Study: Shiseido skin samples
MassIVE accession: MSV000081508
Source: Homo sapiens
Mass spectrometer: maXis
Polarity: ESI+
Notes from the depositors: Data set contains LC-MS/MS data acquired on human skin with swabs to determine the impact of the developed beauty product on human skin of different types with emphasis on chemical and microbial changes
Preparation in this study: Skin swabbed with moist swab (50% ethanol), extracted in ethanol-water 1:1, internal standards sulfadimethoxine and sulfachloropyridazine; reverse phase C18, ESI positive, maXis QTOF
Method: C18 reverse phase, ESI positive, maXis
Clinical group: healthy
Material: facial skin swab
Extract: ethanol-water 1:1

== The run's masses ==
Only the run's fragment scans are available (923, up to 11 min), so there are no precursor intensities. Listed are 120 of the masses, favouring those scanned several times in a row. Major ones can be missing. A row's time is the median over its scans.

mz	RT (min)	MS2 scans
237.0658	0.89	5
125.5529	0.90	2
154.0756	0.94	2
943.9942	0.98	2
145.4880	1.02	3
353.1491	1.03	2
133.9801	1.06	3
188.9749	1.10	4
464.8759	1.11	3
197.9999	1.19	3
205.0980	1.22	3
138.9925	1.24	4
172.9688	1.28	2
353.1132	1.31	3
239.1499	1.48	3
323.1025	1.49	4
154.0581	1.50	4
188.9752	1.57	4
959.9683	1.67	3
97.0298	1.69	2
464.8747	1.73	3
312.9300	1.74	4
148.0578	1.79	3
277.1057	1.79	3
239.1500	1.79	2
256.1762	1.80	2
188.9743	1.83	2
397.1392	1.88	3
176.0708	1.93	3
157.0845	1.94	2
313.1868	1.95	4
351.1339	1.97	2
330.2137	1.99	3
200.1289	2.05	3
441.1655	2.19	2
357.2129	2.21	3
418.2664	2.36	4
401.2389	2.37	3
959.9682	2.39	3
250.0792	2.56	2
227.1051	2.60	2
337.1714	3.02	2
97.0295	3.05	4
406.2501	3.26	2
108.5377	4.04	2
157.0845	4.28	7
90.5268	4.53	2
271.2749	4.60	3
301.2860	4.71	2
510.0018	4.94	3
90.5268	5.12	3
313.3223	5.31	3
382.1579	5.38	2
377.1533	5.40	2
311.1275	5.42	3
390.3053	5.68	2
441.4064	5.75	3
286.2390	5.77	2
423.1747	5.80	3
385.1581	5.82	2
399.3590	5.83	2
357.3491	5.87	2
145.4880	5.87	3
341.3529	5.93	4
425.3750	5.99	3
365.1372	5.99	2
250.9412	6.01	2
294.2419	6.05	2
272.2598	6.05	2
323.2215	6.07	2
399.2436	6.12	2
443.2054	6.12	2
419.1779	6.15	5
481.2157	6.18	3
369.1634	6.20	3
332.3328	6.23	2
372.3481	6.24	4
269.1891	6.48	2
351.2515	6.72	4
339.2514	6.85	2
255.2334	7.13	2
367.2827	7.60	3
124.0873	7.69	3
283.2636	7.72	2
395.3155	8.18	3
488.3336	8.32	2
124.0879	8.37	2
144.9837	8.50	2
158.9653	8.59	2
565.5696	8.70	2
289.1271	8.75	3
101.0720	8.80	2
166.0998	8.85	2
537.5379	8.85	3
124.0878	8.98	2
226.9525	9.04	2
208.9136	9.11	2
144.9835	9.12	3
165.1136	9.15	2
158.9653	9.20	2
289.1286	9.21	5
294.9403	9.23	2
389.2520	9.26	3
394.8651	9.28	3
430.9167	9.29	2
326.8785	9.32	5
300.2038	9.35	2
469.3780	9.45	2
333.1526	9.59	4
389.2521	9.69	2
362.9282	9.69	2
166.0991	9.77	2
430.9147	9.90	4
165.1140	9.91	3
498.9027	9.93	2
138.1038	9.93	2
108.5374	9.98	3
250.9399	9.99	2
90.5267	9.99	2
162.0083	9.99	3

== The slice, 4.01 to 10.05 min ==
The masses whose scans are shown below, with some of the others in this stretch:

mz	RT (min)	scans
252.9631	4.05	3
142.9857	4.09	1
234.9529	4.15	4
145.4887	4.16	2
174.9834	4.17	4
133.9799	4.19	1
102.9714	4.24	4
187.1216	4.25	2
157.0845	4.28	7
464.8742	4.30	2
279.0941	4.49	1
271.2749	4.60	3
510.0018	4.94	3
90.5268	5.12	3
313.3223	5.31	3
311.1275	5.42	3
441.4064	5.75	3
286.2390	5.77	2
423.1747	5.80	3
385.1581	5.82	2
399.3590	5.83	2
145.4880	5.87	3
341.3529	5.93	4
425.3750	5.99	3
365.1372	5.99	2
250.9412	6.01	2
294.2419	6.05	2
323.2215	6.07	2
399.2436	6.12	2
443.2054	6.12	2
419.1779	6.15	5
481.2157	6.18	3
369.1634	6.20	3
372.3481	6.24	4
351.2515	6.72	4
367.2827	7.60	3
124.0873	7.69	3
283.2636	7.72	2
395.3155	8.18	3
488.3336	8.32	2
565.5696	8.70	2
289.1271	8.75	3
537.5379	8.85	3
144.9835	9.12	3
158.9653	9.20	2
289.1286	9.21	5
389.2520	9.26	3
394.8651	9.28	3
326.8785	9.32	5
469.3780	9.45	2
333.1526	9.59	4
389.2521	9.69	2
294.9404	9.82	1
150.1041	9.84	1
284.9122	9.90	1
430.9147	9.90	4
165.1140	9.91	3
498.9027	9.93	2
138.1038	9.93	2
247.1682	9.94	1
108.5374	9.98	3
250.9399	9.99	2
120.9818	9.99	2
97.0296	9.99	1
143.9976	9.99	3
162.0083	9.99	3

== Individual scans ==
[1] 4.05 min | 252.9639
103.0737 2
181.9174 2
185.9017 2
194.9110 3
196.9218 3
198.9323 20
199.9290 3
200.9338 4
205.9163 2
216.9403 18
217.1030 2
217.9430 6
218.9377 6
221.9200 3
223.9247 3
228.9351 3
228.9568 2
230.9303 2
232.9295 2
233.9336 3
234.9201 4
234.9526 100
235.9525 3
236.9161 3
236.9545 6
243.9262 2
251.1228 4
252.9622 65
Reads as inorganic or metal-containing ion. Confidence 0.80.

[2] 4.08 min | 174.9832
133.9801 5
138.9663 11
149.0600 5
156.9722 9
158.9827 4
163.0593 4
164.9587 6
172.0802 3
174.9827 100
Reads as inorganic or metal-containing ion. This scan alone may not settle the call. Confidence 0.73.

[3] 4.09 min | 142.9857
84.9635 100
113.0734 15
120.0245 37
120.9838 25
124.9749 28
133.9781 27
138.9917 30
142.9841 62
Reads as inorganic or metal-containing ion. Confidence 0.80.

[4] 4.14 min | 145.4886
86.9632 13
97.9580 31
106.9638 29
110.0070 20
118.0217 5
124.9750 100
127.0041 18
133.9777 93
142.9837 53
Reads as inorganic or metal-containing ion. Confidence 0.80.

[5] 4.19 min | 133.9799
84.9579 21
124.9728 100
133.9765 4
Reads as inorganic or metal-containing ion. This scan alone may not settle the call. Confidence 0.76.

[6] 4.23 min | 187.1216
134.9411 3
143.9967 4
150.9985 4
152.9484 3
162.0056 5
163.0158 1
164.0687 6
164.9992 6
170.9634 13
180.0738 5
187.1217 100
Best ion formula, uncertain: C10H16N2Na+. This ion alone may not settle the call.

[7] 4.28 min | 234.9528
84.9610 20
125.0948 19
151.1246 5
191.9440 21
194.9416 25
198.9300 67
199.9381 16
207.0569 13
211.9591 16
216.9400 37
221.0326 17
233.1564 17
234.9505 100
Reads as inorganic or metal-containing ion. This scan alone may not settle the call. Confidence 0.75.

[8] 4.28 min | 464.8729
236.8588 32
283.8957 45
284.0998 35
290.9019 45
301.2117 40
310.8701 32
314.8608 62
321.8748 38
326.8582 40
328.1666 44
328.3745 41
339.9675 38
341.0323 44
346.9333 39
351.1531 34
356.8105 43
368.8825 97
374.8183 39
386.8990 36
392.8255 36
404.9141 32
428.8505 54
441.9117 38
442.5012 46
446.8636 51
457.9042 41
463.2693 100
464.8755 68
Precursor loses H2O to 446.8636, 2 H2O to 428.8505. Formula: undetermined. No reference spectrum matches.

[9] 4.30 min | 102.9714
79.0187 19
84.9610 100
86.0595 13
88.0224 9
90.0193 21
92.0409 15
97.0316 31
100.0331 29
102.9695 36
Reads as inorganic or metal-containing ion. This scan alone may not settle the call. Confidence 0.78.

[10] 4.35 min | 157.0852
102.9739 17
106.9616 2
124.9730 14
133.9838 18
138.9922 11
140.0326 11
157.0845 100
Reads as inorganic or metal-containing ion. Confidence 0.80.

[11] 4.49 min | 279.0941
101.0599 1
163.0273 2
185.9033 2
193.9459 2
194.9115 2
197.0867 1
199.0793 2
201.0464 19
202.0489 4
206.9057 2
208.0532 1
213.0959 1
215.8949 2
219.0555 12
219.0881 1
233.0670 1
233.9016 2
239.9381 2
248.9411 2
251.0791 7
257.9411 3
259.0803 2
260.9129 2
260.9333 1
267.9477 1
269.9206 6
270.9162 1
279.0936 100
Tentatively Triphenylphosphine oxide, O=P(c1ccccc1)(c1ccccc1)c1ccccc1 (C18H15OP, [M+H]+).

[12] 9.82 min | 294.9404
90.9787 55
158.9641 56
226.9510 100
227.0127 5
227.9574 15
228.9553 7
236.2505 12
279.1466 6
Reads as salt cluster ion. Confidence 0.97.

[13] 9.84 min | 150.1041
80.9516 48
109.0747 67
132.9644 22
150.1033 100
The ion is C8H12N3+. This scan alone may not settle the call.

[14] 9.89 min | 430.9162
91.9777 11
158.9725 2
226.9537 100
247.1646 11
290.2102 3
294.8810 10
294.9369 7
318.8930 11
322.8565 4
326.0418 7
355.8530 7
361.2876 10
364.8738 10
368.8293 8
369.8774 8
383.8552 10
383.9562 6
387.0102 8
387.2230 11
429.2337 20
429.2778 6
Reads as salt cluster ion. This scan alone may not settle the call. Confidence 0.56.

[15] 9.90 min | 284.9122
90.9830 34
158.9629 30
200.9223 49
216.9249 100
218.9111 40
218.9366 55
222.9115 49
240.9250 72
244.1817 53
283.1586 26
Reads as inorganic or metal-containing ion. This scan alone may not settle the call. Confidence 0.70.

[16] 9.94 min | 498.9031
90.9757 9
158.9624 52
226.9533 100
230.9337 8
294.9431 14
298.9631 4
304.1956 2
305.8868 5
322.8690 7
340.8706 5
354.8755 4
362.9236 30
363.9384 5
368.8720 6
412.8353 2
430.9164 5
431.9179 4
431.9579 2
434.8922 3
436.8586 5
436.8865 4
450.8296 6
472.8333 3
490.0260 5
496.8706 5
Reads as salt cluster ion. Confidence 0.80.

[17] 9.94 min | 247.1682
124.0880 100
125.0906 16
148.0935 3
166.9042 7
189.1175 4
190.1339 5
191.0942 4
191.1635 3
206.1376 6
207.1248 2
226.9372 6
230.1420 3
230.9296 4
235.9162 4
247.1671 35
Best ion formula, uncertain: C12H19N6+. This scan alone may not settle the call. Confidence 0.86.
Peaks:
- 247.1671 = precursor
- 190.1339 = C11H16N3+
- 124.0880 = C6H10N3+

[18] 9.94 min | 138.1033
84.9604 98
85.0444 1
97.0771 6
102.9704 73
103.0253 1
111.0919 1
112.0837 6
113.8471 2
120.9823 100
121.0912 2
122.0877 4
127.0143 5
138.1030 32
Ion C7H12N3+, likely [M+H]+ of C7H11N3; structure open. Much of the strong signal is not assigned to this ion.

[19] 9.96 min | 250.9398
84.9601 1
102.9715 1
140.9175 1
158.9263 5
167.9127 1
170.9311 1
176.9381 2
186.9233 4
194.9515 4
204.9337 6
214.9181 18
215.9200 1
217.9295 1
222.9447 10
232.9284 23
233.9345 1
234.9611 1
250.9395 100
Reads as inorganic or metal-containing ion. Confidence 0.80.

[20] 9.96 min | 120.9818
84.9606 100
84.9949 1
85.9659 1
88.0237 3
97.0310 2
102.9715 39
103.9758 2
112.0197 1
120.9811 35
Precursor loses H2O to 102.9715, 2 H2O to 84.9606. Formula: undetermined. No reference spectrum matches.

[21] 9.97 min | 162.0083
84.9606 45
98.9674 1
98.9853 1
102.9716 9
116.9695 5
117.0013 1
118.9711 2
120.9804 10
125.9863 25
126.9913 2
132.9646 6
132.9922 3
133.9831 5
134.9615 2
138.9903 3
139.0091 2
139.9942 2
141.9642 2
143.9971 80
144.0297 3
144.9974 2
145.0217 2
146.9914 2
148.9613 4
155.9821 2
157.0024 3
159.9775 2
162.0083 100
Reads as inorganic or metal-containing ion. Confidence 0.80.

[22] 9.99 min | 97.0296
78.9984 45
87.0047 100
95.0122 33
Best ion formula, uncertain: C5H5O2+. This scan alone may not settle the call.

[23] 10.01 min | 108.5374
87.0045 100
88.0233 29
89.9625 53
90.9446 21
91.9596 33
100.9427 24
Reads as inorganic or metal-containing ion. This scan alone may not settle the call. Confidence 0.78.

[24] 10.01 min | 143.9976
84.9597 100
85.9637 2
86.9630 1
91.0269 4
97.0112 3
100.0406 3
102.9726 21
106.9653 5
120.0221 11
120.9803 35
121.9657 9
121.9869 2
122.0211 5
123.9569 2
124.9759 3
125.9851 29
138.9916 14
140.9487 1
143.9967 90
Reads as inorganic or metal-containing ion. Confidence 0.80.

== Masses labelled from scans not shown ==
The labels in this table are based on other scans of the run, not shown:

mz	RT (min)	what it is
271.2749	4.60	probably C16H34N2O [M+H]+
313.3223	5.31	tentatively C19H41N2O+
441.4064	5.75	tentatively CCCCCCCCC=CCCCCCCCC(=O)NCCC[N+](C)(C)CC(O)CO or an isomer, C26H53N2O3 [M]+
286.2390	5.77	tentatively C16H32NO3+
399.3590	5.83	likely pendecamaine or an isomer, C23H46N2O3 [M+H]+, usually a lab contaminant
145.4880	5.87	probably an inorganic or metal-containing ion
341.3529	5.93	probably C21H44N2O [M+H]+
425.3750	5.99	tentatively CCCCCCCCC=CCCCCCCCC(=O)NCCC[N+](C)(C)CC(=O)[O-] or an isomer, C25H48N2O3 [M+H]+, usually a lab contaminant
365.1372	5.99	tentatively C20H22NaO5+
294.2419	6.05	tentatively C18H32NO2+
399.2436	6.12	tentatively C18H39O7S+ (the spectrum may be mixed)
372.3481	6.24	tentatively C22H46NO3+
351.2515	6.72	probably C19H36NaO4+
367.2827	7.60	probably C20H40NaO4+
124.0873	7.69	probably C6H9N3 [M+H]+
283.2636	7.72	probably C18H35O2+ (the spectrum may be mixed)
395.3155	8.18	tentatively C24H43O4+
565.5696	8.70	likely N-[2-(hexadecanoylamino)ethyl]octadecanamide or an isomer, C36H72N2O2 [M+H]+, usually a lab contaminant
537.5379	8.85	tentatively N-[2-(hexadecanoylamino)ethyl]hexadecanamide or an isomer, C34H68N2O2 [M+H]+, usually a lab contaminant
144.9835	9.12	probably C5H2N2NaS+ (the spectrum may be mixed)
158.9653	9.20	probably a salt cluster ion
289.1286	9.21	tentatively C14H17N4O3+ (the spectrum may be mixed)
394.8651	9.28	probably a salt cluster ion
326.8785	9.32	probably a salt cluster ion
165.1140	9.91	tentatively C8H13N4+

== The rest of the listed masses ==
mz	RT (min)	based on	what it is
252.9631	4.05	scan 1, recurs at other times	probably an inorganic or metal-containing ion (perhaps background, or a peak's tail)
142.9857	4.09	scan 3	probably an inorganic or metal-containing ion
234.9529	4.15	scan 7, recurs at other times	probably an inorganic or metal-containing ion (perhaps background, or a peak's tail)
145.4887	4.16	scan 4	probably an inorganic or metal-containing ion
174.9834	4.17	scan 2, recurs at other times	probably an inorganic or metal-containing ion (perhaps background, or a peak's tail)
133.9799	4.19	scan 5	probably an inorganic or metal-containing ion
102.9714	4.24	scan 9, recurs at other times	probably an inorganic or metal-containing ion (perhaps background, or a peak's tail)
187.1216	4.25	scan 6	tentatively C10H16N2Na+
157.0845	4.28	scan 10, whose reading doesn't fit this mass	unassigned
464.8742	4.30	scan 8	unassigned
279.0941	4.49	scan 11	tentatively Triphenylphosphine oxide, C18H15OP [M+H]+, usually a lab contaminant
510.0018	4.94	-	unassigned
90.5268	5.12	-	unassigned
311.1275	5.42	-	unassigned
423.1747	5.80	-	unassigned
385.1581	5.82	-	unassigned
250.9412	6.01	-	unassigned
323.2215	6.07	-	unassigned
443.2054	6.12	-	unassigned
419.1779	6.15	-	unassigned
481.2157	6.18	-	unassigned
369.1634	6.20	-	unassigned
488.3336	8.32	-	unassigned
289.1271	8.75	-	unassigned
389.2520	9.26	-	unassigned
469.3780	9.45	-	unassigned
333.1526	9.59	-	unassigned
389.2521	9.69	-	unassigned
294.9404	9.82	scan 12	probably a salt cluster ion
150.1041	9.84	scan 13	probably C8H12N3+
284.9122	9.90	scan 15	probably an inorganic or metal-containing ion
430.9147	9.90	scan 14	probably a salt cluster ion
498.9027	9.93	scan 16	probably a salt cluster ion
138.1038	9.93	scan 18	probably C7H11N3 [M+H]+ (the spectrum may be mixed)
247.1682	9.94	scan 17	tentatively C12H19N6+
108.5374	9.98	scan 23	probably an inorganic or metal-containing ion
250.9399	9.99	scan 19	probably an inorganic or metal-containing ion
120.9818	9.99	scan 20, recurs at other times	unassigned (perhaps background, or a peak's tail)
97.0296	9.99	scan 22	tentatively C5H5O2+
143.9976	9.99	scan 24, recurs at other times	probably an inorganic or metal-containing ion (perhaps background, or a peak's tail)
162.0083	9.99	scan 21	probably an inorganic or metal-containing ion